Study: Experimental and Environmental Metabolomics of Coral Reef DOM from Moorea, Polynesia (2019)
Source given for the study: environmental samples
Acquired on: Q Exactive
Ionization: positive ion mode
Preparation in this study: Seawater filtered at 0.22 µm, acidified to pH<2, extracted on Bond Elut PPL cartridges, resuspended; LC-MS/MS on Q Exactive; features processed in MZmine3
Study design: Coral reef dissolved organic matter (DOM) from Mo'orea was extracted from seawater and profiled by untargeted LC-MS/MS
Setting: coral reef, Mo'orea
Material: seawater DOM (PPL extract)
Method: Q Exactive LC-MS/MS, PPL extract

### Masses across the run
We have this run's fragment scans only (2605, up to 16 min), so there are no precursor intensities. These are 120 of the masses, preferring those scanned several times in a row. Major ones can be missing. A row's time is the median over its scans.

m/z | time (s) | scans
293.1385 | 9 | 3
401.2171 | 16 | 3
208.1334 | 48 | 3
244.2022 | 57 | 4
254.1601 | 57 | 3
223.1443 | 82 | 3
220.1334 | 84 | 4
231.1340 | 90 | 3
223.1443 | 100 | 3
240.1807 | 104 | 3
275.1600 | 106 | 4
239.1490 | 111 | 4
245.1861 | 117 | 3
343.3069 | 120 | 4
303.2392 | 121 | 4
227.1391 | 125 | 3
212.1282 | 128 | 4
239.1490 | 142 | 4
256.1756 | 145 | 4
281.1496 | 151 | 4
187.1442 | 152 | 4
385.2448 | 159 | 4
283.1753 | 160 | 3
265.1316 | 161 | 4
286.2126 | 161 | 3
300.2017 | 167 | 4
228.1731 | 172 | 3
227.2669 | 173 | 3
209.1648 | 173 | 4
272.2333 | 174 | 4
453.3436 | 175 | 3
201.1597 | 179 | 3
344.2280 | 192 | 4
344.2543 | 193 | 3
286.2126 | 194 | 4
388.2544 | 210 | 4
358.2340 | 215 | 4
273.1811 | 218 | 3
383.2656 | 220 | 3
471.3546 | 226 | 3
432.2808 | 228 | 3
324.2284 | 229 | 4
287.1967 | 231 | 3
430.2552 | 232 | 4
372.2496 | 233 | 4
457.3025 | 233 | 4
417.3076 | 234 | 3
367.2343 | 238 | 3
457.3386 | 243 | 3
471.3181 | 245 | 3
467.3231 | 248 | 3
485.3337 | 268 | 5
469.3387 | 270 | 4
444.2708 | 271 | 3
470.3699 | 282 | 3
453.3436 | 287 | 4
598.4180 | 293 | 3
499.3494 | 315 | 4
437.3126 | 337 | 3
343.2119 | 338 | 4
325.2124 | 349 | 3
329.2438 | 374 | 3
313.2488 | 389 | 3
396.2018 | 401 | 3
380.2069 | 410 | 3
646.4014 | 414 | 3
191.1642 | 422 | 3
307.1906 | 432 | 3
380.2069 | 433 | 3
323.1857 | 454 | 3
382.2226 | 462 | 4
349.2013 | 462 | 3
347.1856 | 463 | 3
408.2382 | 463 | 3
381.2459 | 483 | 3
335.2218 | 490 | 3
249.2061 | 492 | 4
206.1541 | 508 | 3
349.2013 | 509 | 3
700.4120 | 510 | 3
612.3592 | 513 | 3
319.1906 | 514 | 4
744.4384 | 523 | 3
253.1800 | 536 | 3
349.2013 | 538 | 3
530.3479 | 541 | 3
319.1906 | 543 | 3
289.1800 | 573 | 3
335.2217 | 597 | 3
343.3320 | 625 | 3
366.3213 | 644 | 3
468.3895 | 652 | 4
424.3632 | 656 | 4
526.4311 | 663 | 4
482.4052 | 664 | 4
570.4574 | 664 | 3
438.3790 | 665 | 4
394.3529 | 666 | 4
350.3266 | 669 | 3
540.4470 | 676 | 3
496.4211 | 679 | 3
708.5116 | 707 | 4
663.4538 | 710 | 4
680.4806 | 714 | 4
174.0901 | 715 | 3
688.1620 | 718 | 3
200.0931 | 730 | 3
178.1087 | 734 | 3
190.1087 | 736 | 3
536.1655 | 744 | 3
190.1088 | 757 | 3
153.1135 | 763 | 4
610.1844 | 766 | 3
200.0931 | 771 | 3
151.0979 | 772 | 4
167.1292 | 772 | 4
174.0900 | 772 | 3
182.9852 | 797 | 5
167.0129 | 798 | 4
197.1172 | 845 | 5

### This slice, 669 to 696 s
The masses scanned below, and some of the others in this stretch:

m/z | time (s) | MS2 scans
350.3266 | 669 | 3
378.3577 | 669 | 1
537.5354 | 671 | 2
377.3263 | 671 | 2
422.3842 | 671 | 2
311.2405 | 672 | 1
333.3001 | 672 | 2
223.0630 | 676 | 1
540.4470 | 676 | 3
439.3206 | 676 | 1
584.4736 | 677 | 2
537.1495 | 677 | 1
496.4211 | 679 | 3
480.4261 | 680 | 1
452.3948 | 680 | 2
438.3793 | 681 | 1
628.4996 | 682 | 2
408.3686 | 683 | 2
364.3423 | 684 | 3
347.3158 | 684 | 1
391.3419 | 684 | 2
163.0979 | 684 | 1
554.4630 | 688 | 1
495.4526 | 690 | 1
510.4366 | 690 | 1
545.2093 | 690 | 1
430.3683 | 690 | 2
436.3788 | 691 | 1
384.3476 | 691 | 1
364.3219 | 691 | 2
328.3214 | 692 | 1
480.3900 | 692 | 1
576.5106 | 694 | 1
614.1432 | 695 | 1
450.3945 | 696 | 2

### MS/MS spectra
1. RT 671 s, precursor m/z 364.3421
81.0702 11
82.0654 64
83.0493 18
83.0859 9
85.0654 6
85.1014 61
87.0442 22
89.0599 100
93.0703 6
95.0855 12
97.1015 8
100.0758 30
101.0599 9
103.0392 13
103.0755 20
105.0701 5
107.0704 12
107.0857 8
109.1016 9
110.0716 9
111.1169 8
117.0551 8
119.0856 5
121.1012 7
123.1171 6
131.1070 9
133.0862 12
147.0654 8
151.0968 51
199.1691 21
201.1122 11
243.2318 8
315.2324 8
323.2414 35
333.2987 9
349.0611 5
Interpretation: Composition C20H46NO4+; not identified further.
Peak assignments: 81.0702 C6H9+; 83.0493 C5H7O+; 83.0859 C6H11+; 85.0654 C5H9O+; 85.1014 C6H13+; 87.0442 C4H7O2+; 93.0703 C7H9+; 95.0855 C7H11+; 97.1015 C7H13+; 101.0599 C5H9O2+; 103.0392 C4H7O3+; 103.0755 C5H11O2+; 105.0701 C8H9+; 107.0704 C4H11O3+; 107.0857 C8H11+; 109.1016 C8H13+; 111.1169 C8H15+; 117.0551 C5H9O3+; 119.0856 C9H11+; 121.1012 C9H13+; 123.1171 C9H15+; 131.1070 C7H15O2+; 151.0968 C6H15O4+; 199.1691 C12H23O2+

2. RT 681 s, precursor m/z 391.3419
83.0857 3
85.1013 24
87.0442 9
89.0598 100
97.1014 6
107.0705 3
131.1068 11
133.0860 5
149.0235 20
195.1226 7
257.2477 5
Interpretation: C22H47O5+; most likely C22H46O5 as [M+H]+. No structure assigned. Likely class: Organooxygen compounds.
Possible structures for C22H46O5 [M+H]+ (probability): CCCCCCCCCCCCOCCOCCOCC(C)OCC(C)O (in silico): 13%; CCCCCCCCCCCCOCC(C)OCC(C)OCCOCCO: 11%; other: 76%
Peak assignments: 85.1013 C6H13+; 87.0442 C4H7O2+; 97.1014 C7H13+; 131.1068 C7H15O2+; 195.1226 C8H19O5+; 257.2477 C16H33O2+

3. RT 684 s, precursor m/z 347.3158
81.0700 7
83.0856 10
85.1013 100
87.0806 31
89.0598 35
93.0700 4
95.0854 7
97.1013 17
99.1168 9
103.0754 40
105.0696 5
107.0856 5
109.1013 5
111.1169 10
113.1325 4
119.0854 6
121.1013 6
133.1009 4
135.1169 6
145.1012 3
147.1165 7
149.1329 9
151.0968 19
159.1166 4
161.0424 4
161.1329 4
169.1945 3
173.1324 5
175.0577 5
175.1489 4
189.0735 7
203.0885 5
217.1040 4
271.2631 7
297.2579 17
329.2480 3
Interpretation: C20H43O4+; most likely C20H42O4 as [M+H]+. No structure assigned.
Peak assignments: 81.0700 C6H9+; 83.0856 C6H11+; 85.1013 C6H13+; 87.0806 C5H11O+; 95.0854 C7H11+; 97.1013 C7H13+; 99.1168 C7H15+; 103.0754 C5H11O2+; 105.0696 C8H9+; 107.0856 C8H11+; 109.1013 C8H13+; 111.1169 C8H15+; 119.0854 C9H11+; 121.1013 C9H13+; 133.1009 C10H13+; 135.1169 C10H15+; 147.1165 C11H15+; 149.1329 C11H17+; 151.0968 C6H15O4+; 161.1329 C12H17+; 175.1489 C13H19+; 271.2631 C17H35O2+ loss of C3H8O2

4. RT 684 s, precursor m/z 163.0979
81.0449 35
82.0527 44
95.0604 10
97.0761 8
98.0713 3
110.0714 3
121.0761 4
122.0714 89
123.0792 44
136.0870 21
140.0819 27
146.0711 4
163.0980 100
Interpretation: Composition C8H11N4+; not identified further.
Peak assignments: 81.0449 C4H5N2+ loss of C4H6N2; 95.0604 C5H7N2+ loss of C3H4N2; 97.0761 C5H9N2+ loss of C3H2N2; 121.0761 C7H9N2+ loss of CH2N2; 122.0714 C6H8N3+ loss of C2H3N; 123.0792 C6H9N3+•; 136.0870 C7H10N3+ loss of HCN; 146.0711 C8H8N3+ loss of NH3; 163.0980 C8H11N4+ (precursor)

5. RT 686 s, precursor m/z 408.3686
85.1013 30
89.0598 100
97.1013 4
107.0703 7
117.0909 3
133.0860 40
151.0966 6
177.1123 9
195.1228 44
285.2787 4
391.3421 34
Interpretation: Elutes with scan 2, and the two masses fit one molecule, C22H46O5, as [M+H]+ there and [M+NH4]+ here. Tentatively 2-[2-[2-(2-tetradecoxyethoxy)ethoxy]ethoxy]ethanol, CCCCCCCCCCCCCCOCCOCCOCCOCCO or a related isomer (C22H46O5, [M+NH4]+). Likely class: Organooxygen compounds.
Peak assignments: 85.1013 C6H13+; 97.1013 C7H13+; 107.0703 C4H11O3+; 151.0966 C6H15O4+; 195.1228 C8H19O5+; 391.3421 C22H47O5+ loss of NH3

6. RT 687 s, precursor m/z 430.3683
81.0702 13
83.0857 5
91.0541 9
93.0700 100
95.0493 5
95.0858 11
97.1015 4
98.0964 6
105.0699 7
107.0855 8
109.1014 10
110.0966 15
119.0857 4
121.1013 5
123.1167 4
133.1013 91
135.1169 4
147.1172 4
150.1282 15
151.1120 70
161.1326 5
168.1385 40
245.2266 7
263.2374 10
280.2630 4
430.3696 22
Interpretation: Composition C28H48NO2+; not identified further.
Peak assignments: 81.0702 C6H9+; 83.0857 C6H11+; 91.0541 C7H7+; 93.0700 C7H9+; 95.0493 C6H7O+; 95.0858 C7H11+; 97.1015 C7H13+; 98.0964 C6H12N+; 105.0699 C8H9+; 107.0855 C8H11+; 109.1014 C8H13+; 110.0966 C7H12N+; 121.1013 C9H13+; 123.1167 C9H15+; 133.1013 C10H13+; 135.1169 C10H15+; 150.1282 C10H16N+; 151.1120 C10H15O+; 161.1326 C12H17+; 168.1385 C10H18NO+; 245.2266 C18H29+; 263.2374 C18H31O+; 280.2630 C18H34NO+; 430.3696 C28H48NO2+ (precursor)

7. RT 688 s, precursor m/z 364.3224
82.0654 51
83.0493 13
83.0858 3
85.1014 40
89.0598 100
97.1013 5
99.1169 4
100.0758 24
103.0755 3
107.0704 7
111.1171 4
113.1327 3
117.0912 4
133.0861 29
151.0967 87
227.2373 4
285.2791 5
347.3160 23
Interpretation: Ion formula probably C23H42NO2+. This scan alone may not settle the call.
Peak assignments: 82.0654 C5H8N+; 83.0493 C5H7O+; 85.1014 C6H13+; 97.1013 C7H13+; 99.1169 C7H15+; 100.0758 C5H10NO+; 111.1171 C8H15+; 117.0912 C6H13O2+; 285.2791 C18H37O2+ loss of C5H5N

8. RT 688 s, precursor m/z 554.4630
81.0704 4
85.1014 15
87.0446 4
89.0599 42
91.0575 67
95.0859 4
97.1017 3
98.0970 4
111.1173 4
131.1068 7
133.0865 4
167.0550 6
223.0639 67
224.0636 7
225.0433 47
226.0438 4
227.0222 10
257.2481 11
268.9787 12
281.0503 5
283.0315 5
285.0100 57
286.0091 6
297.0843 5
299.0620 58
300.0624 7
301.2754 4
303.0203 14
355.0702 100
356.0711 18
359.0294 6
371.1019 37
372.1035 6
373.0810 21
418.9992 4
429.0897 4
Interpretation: Likely siloxane background ion.

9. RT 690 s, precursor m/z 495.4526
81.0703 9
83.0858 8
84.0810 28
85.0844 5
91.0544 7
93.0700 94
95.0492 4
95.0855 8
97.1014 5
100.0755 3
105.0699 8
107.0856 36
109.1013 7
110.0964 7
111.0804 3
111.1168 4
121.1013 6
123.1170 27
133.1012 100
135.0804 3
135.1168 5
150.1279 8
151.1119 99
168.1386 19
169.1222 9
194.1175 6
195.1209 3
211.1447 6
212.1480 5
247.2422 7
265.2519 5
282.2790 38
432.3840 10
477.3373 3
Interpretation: Ion formula probably C30H59N2O3+. Another ion of the same compound would help confirm this.
Peak assignments: 81.0703 C6H9+; 83.0858 C6H11+; 84.0810 C5H10N+; 91.0544 C7H7+; 93.0700 C7H9+; 95.0492 C6H7O+; 95.0855 C7H11+; 97.1014 C7H13+; 105.0699 C8H9+; 107.0856 C8H11+; 109.1013 C8H13+; 110.0964 C7H12N+; 121.1013 C9H13+; 123.1170 C9H15+; 133.1012 C10H13+; 135.1168 C10H15+; 150.1279 C10H16N+; 151.1119 C10H15O+; 168.1386 C10H18NO+; 169.1222 C10H17O2+; 194.1175 C11H16NO2+; 211.1447 C11H19N2O2+; 247.2422 C18H31+; 265.2519 C18H33O+; 282.2790 C18H36NO+; 432.3840 C28H50NO2+

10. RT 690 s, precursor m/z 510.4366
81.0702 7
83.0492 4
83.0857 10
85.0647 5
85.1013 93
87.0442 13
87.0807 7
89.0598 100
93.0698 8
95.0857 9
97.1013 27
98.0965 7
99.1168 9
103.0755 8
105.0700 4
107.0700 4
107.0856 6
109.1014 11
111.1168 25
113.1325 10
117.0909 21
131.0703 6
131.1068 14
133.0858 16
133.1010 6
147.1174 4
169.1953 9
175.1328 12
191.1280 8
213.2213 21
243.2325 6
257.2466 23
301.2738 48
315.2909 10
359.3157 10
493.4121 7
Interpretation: Tentatively CCCCCCCCCCCCCCCOCCOCCOCCOCCOCCOCCO or a related isomer (C27H56O7, [M+NH4]+). Likely class: Organooxygen compounds.
Peak assignments: 81.0702 C6H9+; 83.0492 C5H7O+; 83.0857 C6H11+; 85.0647 C5H9O+; 85.1013 C6H13+; 87.0442 C4H7O2+; 87.0807 C5H11O+; 93.0698 C7H9+; 95.0857 C7H11+; 97.1013 C7H13+; 99.1168 C7H15+; 103.0755 C5H11O2+; 105.0700 C8H9+; 107.0700 C4H11O3+; 107.0856 C8H11+; 109.1014 C8H13+; 111.1168 C8H15+; 113.1325 C8H17+; 117.0909 C6H13O2+; 131.0703 C6H11O3+; 131.1068 C7H15O2+; 133.1010 C10H13+; 147.1174 C11H15+; 169.1953 C12H25+; 175.1328 C9H19O3+; 191.1280 C9H19O4+; 213.2213 C14H29O+; 243.2325 C15H31O2+

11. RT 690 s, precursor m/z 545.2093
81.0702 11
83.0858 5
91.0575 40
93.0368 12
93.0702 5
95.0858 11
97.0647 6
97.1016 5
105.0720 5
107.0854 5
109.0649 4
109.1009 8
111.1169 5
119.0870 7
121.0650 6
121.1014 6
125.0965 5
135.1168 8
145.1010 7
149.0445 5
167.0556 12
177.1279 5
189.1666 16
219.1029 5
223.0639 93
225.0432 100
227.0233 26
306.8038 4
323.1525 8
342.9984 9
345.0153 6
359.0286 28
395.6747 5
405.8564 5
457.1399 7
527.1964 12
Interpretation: By mass alone: 145.1010 C11H13+, 135.1168 C10H15+, 121.1014 C9H13+, 121.0650 C8H9O+, 109.1009 C8H13+, 107.0854 C8H11+, 97.1016 C7H13+, 97.0647 C6H9O+, 95.0858 C7H11+, 93.0702 C7H9+, 81.0702 C6H9+.

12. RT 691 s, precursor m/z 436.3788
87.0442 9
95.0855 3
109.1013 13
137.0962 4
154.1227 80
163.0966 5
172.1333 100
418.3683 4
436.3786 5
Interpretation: Level 3: related to FA 18:1 amide of gamma-aminobutyric acid, with +C5H8 (+68.0626 Da). So [M+H]+ of C27H49NO3. The formula is firmer than the structure.
Peak assignments: 87.0442 C4H7O2+; 95.0855 C7H11+; 109.1013 C8H13+; 137.0962 C9H13O+; 154.1227 C9H16NO+; 172.1333 C9H18NO2+; 436.3786 C27H50NO3+ (precursor)

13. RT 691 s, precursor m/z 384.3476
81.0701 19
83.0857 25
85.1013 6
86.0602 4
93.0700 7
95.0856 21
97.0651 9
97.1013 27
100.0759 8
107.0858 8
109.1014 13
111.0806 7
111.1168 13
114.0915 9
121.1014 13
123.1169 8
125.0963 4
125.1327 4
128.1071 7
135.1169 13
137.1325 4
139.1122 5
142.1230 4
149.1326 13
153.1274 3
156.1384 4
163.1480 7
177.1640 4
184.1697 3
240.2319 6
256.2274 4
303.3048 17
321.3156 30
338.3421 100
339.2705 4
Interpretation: C23H46NO3+; most likely C23H45NO3 as [M+H]+. No structure assigned.
Possible structures for C23H45NO3 [M+H]+ (probability): 23-amino-23-oxotricosanoic acid, NC(=O)CCCCCCCCCCCCCCCCCCCCCC(=O)O: 14%; other: 86%
Peak assignments: 81.0701 C6H9+; 83.0857 C6H11+; 85.1013 C6H13+; 86.0602 C4H8NO+; 93.0700 C7H9+; 95.0856 C7H11+; 97.0651 C6H9O+; 97.1013 C7H13+; 100.0759 C5H10NO+; 107.0858 C8H11+; 109.1014 C8H13+; 111.0806 C7H11O+; 111.1168 C8H15+; 114.0915 C6H12NO+; 121.1014 C9H13+; 123.1169 C9H15+; 128.1071 C7H14NO+; 135.1169 C10H15+; 139.1122 C9H15O+; 149.1326 C11H17+; 163.1480 C12H19+; 240.2319 C15H30NO+; 303.3048 C22H39+; 321.3156 C22H41O+ loss of CH5NO2; 338.3421 C22H44NO+ loss of CH2O2

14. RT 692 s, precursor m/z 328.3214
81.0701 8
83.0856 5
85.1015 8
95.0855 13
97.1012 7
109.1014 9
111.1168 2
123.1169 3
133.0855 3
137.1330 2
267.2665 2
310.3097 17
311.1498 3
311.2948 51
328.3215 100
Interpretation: [M+H]+ of C20H41NO2; probably NAE 18:0, CCCCCCCCCCCCCCCCCC(=O)NCCO or a near isomer. Likely class: Organonitrogen compounds.
Peak assignments: 81.0701 C6H9+; 83.0856 C6H11+; 85.1015 C6H13+; 95.0855 C7H11+; 97.1012 C7H13+; 109.1014 C8H13+; 111.1168 C8H15+; 123.1169 C9H15+; 137.1330 C10H17+; 310.3097 C20H40NO+ loss of H2O; 311.2948 C20H39O2+ loss of NH3; 328.3215 C20H42NO2+ (precursor)

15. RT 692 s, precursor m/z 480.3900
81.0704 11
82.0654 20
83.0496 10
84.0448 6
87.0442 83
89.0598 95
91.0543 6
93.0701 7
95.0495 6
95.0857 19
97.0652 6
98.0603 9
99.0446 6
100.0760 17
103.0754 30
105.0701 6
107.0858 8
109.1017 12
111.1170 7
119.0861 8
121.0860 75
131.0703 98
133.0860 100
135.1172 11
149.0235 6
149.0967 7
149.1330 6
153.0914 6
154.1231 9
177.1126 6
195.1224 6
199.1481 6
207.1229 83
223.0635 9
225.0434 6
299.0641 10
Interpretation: C25H54NO7+; most likely C25H50O7 as [M+NH4]+. No structure assigned.
Peak assignments: 81.0704 C6H9+; 83.0496 C5H7O+; 87.0442 C4H7O2+; 91.0543 C7H7+; 93.0701 C7H9+; 95.0495 C6H7O+; 95.0857 C7H11+; 97.0652 C6H9O+; 99.0446 C5H7O2+; 103.0754 C5H11O2+; 105.0701 C8H9+; 107.0858 C8H11+; 109.1017 C8H13+; 111.1170 C8H15+; 119.0861 C9H11+; 121.0860 C5H13O3+; 131.0703 C6H11O3+; 135.1172 C10H15+; 149.0967 C10H13O+; 149.1330 C11H17+; 153.0914 C9H13O2+; 154.1231 C9H16NO+; 195.1224 C8H19O5+; 199.1481 C15H19+; 207.1229 C9H19O5+

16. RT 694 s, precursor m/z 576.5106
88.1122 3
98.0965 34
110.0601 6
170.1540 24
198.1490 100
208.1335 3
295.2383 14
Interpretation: Candidate ion formulas, none certain: C35H66N3O3+ 0.78. If right, neutral C35H65N3O3, [M+H]+. If C35H66N3O3+: peaks explained: 295.2383 C17H31N2O2+, 198.1490 C11H20NO2+, 170.1540 C10H20NO+, 110.0601 C6H8NO+, 98.0965 C6H12N+.

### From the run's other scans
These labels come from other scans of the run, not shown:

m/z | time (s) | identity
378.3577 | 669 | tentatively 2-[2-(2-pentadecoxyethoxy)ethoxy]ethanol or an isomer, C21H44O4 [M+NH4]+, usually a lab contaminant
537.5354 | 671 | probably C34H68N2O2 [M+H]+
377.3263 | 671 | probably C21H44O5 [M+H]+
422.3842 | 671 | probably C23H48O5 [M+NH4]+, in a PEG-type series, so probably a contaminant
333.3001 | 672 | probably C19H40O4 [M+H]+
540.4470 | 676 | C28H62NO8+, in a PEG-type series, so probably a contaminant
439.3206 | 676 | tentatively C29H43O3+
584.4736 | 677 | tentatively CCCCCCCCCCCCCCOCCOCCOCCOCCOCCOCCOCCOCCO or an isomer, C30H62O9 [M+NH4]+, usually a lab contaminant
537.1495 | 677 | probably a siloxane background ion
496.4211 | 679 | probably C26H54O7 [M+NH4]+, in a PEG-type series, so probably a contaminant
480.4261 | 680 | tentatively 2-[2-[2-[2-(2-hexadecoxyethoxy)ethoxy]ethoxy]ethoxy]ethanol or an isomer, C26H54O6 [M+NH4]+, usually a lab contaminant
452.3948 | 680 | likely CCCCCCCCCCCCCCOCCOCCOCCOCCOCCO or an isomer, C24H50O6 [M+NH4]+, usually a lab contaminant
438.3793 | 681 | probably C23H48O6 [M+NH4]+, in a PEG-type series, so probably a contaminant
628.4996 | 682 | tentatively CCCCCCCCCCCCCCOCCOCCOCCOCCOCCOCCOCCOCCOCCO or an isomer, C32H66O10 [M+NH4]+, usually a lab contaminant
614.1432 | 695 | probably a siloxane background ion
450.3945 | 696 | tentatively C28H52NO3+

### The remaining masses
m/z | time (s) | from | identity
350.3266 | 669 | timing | probably [M+NH4]+ of the molecule that gives 333.3001 (C19H40O4)
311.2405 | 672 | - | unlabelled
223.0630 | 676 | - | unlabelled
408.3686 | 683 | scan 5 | tentatively 2-[2-[2-(2-tetradecoxyethoxy)ethoxy]ethoxy]ethanol or an isomer, C22H46O5 [M+NH4]+, usually a lab contaminant
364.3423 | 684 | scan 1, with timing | probably [M+NH4]+ of the molecule that gives 347.3158 (C20H42O4)
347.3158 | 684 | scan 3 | probably C20H42O4 [M+H]+
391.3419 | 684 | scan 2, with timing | probably [M+H]+ of the molecule that gives 408.3686 (C22H46O5), usually a lab contaminant
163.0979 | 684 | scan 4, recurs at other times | C8H11N4+ (perhaps background, or a peak's tail)
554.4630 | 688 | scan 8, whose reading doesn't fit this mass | likely an ethoxylated polymer, in a series with steps of C2H4O
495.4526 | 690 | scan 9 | tentatively C30H59N2O3+
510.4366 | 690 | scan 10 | tentatively CCCCCCCCCCCCCCCOCCOCCOCCOCCOCCOCCO or an isomer, C27H56O7 [M+NH4]+, usually a lab contaminant
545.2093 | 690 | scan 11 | unlabelled
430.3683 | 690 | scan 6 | C28H48NO2+
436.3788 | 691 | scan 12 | probably C27H49NO3 [M+H]+
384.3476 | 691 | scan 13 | probably C23H45NO3 [M+H]+
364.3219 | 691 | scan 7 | tentatively C23H42NO2+
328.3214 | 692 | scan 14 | likely NAE 18:0 or an isomer, C20H41NO2 [M+H]+
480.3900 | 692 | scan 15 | probably C25H50O7 [M+NH4]+
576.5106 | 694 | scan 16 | unlabelled

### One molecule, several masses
- At 672 s, 2 masses probably come from one molecule, C19H40O4: 333.3001 [M+H]+ and 350.3266 [M+NH4]+.
- At 683 s, 2 masses probably come from one molecule, tentatively 2-[2-[2-(2-tetradecoxyethoxy)ethoxy]ethoxy]ethanol or an isomer (C22H46O5), usually a lab contaminant: 408.3686 [M+NH4]+ and 391.3419 [M+H]+.
- At 684 s, 2 masses probably come from one molecule, C20H42O4: 347.3158 [M+H]+ and 364.3423 [M+NH4]+.